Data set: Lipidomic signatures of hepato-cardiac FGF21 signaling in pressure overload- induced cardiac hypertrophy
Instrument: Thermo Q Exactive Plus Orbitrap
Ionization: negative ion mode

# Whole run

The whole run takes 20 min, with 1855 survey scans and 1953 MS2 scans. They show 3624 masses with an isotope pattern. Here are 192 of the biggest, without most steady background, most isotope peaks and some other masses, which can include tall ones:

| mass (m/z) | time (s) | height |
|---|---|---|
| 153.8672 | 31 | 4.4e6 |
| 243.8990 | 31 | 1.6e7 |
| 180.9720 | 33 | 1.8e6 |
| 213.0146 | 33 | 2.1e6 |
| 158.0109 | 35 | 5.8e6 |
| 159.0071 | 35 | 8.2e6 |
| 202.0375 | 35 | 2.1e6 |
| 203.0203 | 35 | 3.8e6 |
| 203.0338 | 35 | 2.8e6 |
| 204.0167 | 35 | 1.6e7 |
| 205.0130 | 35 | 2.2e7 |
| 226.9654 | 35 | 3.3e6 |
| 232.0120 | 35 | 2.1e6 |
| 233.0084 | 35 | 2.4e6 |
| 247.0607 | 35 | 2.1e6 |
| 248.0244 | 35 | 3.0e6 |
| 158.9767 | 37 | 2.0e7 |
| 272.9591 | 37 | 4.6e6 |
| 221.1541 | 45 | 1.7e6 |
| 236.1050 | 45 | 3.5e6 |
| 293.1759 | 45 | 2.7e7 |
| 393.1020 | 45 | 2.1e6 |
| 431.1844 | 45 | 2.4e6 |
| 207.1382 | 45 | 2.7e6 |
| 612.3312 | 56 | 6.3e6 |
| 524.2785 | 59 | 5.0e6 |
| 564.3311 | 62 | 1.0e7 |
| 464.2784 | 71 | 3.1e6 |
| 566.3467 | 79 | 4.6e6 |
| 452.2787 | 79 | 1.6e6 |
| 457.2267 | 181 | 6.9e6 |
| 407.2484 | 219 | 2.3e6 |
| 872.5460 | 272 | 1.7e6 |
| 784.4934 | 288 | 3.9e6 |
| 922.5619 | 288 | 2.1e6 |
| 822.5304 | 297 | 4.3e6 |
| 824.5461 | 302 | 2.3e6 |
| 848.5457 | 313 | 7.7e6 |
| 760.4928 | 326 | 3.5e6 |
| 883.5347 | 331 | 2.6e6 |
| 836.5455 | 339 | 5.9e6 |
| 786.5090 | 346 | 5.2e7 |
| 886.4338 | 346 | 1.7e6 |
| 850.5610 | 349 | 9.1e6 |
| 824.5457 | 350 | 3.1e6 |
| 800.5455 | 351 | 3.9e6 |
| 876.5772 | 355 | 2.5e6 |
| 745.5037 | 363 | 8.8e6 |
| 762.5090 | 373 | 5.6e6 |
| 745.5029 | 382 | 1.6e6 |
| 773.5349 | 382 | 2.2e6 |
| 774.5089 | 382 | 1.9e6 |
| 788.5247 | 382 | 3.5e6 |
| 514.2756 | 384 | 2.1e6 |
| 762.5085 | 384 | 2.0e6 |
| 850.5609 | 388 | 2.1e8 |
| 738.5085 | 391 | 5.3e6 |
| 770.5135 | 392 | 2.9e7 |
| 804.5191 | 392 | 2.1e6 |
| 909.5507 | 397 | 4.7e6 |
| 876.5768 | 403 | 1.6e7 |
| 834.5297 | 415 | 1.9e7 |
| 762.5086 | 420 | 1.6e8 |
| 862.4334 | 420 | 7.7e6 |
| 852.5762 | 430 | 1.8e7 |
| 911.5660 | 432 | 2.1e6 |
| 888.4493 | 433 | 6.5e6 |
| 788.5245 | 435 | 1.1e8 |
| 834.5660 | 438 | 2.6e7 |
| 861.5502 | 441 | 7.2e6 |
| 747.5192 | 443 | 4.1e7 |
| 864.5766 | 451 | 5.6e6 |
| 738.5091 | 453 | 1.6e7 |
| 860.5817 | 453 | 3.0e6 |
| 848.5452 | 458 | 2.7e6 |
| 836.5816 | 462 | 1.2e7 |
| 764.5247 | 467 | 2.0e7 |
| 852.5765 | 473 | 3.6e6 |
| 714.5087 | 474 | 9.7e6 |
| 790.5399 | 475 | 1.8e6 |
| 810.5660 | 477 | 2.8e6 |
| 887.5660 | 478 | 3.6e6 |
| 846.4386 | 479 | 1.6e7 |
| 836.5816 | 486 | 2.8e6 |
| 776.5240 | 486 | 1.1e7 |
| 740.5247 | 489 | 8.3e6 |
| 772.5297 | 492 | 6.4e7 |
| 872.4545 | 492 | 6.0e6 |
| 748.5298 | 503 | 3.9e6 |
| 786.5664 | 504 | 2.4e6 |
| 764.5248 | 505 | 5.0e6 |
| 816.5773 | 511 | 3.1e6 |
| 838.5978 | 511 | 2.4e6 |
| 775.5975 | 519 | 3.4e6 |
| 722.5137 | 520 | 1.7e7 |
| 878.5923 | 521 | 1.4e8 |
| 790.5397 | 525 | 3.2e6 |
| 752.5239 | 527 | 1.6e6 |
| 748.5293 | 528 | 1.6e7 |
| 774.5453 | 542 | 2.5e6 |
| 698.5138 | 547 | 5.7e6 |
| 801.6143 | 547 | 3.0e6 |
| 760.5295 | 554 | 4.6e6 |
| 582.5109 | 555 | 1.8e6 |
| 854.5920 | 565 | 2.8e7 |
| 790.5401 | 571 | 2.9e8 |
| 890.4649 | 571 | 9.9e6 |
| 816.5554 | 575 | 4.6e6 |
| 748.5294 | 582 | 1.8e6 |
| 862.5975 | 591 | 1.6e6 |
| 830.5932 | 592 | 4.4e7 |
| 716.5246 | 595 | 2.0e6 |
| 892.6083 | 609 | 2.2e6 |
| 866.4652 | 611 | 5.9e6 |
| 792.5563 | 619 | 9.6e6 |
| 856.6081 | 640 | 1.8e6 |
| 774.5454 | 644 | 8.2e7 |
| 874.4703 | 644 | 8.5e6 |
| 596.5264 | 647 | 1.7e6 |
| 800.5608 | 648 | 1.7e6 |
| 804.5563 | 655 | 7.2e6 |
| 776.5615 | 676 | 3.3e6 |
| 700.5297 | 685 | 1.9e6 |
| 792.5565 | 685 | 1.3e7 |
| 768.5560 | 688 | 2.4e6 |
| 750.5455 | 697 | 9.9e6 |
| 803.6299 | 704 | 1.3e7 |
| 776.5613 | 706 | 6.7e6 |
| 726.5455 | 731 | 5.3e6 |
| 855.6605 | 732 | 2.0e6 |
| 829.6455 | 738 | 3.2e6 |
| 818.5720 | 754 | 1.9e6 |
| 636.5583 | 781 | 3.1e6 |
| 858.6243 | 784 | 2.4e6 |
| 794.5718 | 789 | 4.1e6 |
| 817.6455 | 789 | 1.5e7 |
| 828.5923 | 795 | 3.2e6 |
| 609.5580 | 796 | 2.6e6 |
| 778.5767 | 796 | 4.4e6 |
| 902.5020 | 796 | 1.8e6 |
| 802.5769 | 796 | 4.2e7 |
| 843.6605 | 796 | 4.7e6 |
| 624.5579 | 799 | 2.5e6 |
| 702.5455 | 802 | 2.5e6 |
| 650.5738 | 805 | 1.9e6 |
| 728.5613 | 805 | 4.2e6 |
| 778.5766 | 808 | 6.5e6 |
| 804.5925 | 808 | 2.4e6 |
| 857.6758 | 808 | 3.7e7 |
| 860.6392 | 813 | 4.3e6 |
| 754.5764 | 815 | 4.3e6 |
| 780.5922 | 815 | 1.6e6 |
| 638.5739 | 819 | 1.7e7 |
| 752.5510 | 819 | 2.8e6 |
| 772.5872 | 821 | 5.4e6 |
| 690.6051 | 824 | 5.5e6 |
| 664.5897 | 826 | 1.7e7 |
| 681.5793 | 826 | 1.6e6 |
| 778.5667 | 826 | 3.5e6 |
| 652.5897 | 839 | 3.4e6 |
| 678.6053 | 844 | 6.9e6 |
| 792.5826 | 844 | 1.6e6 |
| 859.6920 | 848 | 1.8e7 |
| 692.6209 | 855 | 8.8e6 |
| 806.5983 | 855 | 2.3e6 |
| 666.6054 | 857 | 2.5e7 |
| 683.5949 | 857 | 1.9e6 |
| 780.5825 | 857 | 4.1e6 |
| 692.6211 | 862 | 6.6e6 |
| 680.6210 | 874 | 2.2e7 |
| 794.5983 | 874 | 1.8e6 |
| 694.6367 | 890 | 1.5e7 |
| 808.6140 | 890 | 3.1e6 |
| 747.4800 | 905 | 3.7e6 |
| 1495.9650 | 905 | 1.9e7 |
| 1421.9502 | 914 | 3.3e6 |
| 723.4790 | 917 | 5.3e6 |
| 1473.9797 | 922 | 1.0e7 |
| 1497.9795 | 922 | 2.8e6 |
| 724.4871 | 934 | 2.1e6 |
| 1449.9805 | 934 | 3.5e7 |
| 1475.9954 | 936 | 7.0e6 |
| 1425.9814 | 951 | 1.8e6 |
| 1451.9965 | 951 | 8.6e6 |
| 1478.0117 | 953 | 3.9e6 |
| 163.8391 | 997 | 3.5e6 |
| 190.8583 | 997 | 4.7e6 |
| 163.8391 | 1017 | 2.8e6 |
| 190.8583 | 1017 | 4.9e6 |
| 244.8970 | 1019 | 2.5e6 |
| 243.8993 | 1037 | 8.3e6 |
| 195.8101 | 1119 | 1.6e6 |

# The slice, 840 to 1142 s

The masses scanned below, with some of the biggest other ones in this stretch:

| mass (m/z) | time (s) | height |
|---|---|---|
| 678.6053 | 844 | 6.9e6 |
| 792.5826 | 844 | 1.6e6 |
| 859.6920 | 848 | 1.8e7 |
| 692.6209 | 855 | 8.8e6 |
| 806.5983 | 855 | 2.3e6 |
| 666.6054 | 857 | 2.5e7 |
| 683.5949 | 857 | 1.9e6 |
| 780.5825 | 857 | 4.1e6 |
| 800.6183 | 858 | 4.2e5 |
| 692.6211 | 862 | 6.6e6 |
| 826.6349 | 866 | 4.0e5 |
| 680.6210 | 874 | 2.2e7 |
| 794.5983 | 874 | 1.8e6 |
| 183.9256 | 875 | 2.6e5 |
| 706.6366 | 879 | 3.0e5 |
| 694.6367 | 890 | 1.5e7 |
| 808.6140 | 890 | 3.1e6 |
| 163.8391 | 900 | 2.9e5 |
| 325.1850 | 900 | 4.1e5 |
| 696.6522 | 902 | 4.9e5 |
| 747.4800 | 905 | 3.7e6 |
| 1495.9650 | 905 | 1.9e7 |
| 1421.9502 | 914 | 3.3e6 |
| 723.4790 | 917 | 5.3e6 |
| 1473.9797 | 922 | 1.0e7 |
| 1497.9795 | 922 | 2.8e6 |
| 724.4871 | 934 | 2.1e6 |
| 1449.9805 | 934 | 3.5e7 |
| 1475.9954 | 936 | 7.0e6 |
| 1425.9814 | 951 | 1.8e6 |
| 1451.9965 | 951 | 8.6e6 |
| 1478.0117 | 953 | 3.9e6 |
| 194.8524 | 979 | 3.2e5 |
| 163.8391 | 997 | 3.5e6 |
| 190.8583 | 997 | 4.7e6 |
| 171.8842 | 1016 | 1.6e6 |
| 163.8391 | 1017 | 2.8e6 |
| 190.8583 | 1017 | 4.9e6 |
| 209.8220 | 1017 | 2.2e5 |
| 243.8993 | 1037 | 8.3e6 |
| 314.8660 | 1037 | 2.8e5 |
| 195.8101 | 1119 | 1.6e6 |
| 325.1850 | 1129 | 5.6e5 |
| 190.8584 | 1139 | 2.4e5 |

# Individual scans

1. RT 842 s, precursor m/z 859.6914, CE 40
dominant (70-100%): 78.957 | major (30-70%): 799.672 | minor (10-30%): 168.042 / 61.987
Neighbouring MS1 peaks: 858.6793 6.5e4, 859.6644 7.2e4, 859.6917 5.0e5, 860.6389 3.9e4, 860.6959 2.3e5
sphingomyelin; SM 42:1;O2; C47H95N2O6P; [M+HCOO]-.
Peak formulas, by exact mass: m/z 168.042 C4H11NO4P-

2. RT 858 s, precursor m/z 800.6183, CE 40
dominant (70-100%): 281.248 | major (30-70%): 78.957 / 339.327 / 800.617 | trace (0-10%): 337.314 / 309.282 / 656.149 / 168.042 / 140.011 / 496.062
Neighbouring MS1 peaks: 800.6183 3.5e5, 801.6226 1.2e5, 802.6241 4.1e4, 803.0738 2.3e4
The fragments point to phosphatidylethanolamine: PE 18:1_22:0, C45H88NO8P, [M-H]-. Chain lengths come from the fragments; sn-positions and double-bond positions are open.
Peak formulas, by exact mass: m/z 140.011 C2H7NO4P-; m/z 281.248 C18H33O2-; m/z 339.327 C22H43O2-; m/z 800.617 precursor

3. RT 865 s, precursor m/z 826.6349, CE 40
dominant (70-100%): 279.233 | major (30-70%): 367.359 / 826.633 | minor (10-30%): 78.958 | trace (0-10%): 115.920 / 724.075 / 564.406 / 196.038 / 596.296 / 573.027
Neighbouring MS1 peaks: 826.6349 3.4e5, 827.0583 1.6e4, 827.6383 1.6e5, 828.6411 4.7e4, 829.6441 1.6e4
PE 18:2_24:0, C47H90NO8P, [M-H]-; phosphatidylethanolamine by its class-specific fragments.
Peak formulas, by exact mass: m/z 279.233 C18H31O2-; m/z 826.633 precursor

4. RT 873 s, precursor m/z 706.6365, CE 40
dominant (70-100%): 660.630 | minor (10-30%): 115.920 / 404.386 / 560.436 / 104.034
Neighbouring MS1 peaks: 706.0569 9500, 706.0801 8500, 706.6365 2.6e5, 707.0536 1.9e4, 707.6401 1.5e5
Ion formula C44H84NO5-; adduct and structure open.
Peak formulas, by exact mass: m/z 660.630 C43H82NO3- loss of CH2O2

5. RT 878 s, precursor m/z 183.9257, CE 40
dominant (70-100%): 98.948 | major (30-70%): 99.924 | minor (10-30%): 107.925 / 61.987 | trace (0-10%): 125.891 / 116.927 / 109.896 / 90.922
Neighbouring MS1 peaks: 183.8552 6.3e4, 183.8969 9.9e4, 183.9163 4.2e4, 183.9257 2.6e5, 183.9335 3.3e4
Reads as inorganic or metal-containing ion.

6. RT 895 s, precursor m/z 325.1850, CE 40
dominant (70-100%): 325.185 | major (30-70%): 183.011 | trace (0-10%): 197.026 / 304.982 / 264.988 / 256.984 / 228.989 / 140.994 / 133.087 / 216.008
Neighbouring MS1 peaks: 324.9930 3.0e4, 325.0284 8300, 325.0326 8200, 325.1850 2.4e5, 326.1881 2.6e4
Likely formula C18H30O3S ([M-H]-, ion C18H29O3S-).
Peak formulas, by exact mass: m/z 183.011 C8H7O3S-; m/z 325.185 precursor
Possible structures for C18H30O3S [M-H]- (probability): 0.17 4-dodecan-3-ylbenzenesulfonic acid, CCCCCCCCCC(CC)c1ccc(S(=O)(=O)O)cc1; 0.07 4-dodecan-6-ylbenzenesulfonic acid, CCCCCCC(CCCCC)c1ccc(S(=O)(=O)O)cc1; 0.05 3-dodecan-3-ylbenzenesulfonic acid, CCCCCCCCCC(CC)c1cccc(S(=O)(=O)O)c1; 0.05 4-dodecan-2-ylbenzenesulfonic acid, CCCCCCCCCCC(C)c1ccc(S(=O)(=O)O)cc1; 0.66 none of these

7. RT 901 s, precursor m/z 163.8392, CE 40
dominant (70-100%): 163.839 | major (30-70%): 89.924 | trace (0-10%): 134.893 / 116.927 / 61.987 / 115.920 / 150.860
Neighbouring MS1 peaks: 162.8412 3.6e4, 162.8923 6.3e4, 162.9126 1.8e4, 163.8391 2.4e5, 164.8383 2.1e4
Reads as inorganic or metal-containing ion.

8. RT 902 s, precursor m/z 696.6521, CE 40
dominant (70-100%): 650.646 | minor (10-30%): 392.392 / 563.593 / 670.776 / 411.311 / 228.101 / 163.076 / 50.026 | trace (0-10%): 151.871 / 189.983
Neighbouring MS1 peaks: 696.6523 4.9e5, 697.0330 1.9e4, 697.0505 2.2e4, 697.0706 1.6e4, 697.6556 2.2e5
Ion formula C43H86NO5-; adduct and structure open.
Peak formulas, by exact mass: m/z 163.076 C10H11O2-; m/z 650.646 C42H84NO3- loss of CH2O2

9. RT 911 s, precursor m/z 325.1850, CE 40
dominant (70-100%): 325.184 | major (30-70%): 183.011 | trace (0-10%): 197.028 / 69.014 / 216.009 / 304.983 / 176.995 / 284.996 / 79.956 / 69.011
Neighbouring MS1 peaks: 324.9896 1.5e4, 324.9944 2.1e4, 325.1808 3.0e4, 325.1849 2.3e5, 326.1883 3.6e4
Likely formula C18H30O3S ([M-H]-, ion C18H29O3S-). Likely class: Benzene and substituted derivatives.
Peak formulas, by exact mass: m/z 183.011 C8H7O3S-; m/z 197.028 C9H9O3S-; m/z 325.184 precursor
Possible structures for C18H30O3S [M-H]- (probability): 0.18 4-dodecan-3-ylbenzenesulfonic acid, CCCCCCCCCC(CC)c1ccc(S(=O)(=O)O)cc1; 0.07 4-dodecan-6-ylbenzenesulfonic acid, CCCCCCC(CCCCC)c1ccc(S(=O)(=O)O)cc1; 0.05 3-dodecan-3-ylbenzenesulfonic acid, CCCCCCCCCC(CC)c1cccc(S(=O)(=O)O)c1; 0.05 4-dodecan-2-ylbenzenesulfonic acid, CCCCCCCCCCC(C)c1ccc(S(=O)(=O)O)cc1; 0.65 none of these

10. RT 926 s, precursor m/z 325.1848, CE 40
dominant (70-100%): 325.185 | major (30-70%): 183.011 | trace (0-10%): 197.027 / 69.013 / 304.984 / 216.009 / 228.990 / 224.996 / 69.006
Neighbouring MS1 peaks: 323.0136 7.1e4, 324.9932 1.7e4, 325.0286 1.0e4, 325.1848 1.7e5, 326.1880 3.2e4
Likely formula C18H30O3S ([M-H]-, ion C18H29O3S-).
Peak formulas, by exact mass: m/z 183.011 C8H7O3S-; m/z 197.027 C9H9O3S-; m/z 325.185 precursor
Possible structures for C18H30O3S [M-H]- (probability): 0.17 4-dodecan-3-ylbenzenesulfonic acid, CCCCCCCCCC(CC)c1ccc(S(=O)(=O)O)cc1; 0.07 4-dodecan-6-ylbenzenesulfonic acid, CCCCCCC(CCCCC)c1ccc(S(=O)(=O)O)cc1; 0.05 3-dodecan-3-ylbenzenesulfonic acid, CCCCCCCCCC(CC)c1cccc(S(=O)(=O)O)c1; 0.05 4-dodecan-2-ylbenzenesulfonic acid, CCCCCCCCCCC(C)c1ccc(S(=O)(=O)O)cc1; 0.66 none of these

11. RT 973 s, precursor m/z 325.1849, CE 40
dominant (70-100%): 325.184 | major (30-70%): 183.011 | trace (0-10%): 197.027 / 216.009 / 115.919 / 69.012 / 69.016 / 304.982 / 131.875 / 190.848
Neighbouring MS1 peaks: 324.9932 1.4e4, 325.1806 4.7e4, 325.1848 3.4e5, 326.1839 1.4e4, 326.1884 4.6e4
Likely formula C18H30O3S ([M-H]-, ion C18H29O3S-).
Peak formulas, by exact mass: m/z 183.011 C8H7O3S-; m/z 197.027 C9H9O3S-; m/z 325.184 precursor
Possible structures for C18H30O3S [M-H]- (probability): 0.18 4-dodecan-3-ylbenzenesulfonic acid, CCCCCCCCCC(CC)c1ccc(S(=O)(=O)O)cc1; 0.07 4-dodecan-6-ylbenzenesulfonic acid, CCCCCCC(CCCCC)c1ccc(S(=O)(=O)O)cc1; 0.05 3-dodecan-3-ylbenzenesulfonic acid, CCCCCCCCCC(CC)c1cccc(S(=O)(=O)O)c1; 0.05 4-dodecan-2-ylbenzenesulfonic acid, CCCCCCCCCCC(C)c1ccc(S(=O)(=O)O)cc1; 0.65 none of these

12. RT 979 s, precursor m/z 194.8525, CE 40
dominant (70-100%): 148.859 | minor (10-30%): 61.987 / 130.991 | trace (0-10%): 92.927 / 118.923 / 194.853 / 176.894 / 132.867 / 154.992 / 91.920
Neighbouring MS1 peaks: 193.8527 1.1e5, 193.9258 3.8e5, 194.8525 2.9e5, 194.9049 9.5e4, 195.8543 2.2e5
Reads as inorganic or metal-containing ion. The spectrum may be mixed.

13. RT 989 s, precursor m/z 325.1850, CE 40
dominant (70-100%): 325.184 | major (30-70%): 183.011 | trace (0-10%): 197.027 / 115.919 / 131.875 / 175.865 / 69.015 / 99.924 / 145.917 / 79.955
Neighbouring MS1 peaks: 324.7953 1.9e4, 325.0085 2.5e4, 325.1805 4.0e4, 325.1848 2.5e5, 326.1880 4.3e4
Likely formula C18H30O3S ([M-H]-, ion C18H29O3S-).
Peak formulas, by exact mass: m/z 183.011 C8H7O3S-; m/z 197.027 C9H9O3S-; m/z 325.184 precursor
Possible structures for C18H30O3S [M-H]- (probability): 0.18 4-dodecan-3-ylbenzenesulfonic acid, CCCCCCCCCC(CC)c1ccc(S(=O)(=O)O)cc1; 0.07 4-dodecan-6-ylbenzenesulfonic acid, CCCCCCC(CCCCC)c1ccc(S(=O)(=O)O)cc1; 0.05 3-dodecan-3-ylbenzenesulfonic acid, CCCCCCCCCC(CC)c1cccc(S(=O)(=O)O)c1; 0.05 4-dodecan-2-ylbenzenesulfonic acid, CCCCCCCCCCC(C)c1ccc(S(=O)(=O)O)cc1; 0.65 none of these

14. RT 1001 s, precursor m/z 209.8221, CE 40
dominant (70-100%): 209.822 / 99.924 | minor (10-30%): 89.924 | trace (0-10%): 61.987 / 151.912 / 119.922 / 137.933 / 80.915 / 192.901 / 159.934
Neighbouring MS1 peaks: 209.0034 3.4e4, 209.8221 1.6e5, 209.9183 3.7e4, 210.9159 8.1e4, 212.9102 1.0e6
Reads as inorganic or metal-containing ion.

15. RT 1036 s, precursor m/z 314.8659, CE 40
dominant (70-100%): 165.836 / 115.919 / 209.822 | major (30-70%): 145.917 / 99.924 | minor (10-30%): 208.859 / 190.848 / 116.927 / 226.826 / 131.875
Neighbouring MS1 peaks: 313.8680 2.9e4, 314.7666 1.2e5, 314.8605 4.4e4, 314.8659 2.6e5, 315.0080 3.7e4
Reads as inorganic or metal-containing ion.

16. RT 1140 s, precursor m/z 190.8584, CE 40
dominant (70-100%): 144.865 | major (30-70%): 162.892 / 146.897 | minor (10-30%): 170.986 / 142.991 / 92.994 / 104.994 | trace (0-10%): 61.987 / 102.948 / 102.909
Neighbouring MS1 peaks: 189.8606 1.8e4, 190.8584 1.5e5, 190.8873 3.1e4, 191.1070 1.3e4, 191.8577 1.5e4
Reads as inorganic or metal-containing ion.

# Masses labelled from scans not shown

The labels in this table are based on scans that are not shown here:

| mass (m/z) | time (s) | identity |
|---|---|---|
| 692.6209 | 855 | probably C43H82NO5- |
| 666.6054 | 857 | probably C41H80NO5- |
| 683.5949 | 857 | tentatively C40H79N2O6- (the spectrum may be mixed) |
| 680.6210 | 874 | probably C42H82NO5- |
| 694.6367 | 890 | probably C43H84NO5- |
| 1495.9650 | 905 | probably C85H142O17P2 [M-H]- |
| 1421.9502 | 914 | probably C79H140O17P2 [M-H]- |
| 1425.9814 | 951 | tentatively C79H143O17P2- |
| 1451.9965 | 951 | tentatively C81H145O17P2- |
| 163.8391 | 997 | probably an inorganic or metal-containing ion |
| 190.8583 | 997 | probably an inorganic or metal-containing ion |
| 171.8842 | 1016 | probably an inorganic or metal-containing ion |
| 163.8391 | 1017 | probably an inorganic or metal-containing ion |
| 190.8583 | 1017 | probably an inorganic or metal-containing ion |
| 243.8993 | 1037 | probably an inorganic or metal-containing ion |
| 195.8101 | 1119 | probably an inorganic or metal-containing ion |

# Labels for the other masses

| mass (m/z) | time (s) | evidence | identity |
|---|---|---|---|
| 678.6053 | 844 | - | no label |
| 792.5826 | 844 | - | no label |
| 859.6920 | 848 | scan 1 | SM 42:1;O2, C47H95N2O6P [M+HCOO]- |
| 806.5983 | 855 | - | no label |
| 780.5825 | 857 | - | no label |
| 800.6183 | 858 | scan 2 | PE 18:1_22:0, C45H88NO8P [M-H]- |
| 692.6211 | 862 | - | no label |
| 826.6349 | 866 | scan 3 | PE 18:2_24:0, C47H90NO8P [M-H]- |
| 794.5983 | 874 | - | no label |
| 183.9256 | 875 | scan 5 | probably an inorganic or metal-containing ion |
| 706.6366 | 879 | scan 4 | C44H84NO5- |
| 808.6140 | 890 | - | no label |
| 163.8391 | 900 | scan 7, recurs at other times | probably an inorganic or metal-containing ion (perhaps background, or a peak's tail) |
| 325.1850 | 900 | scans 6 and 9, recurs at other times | probably C18H30O3S [M-H]- (perhaps background, or a peak's tail) |
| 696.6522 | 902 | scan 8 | C43H86NO5- |
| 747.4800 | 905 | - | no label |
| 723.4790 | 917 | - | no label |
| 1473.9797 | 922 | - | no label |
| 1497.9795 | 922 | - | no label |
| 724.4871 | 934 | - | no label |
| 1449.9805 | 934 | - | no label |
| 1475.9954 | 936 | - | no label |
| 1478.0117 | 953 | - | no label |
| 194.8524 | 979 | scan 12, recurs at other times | probably an inorganic or metal-containing ion (perhaps background, or a peak's tail) |
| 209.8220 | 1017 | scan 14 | probably an inorganic or metal-containing ion |
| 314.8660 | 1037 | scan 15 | probably an inorganic or metal-containing ion |
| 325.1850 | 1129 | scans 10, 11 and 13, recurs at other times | probably C18H30O3S [M-H]- (perhaps background, or a peak's tail) |
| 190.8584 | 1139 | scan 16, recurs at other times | probably an inorganic or metal-containing ion (perhaps background, or a peak's tail) |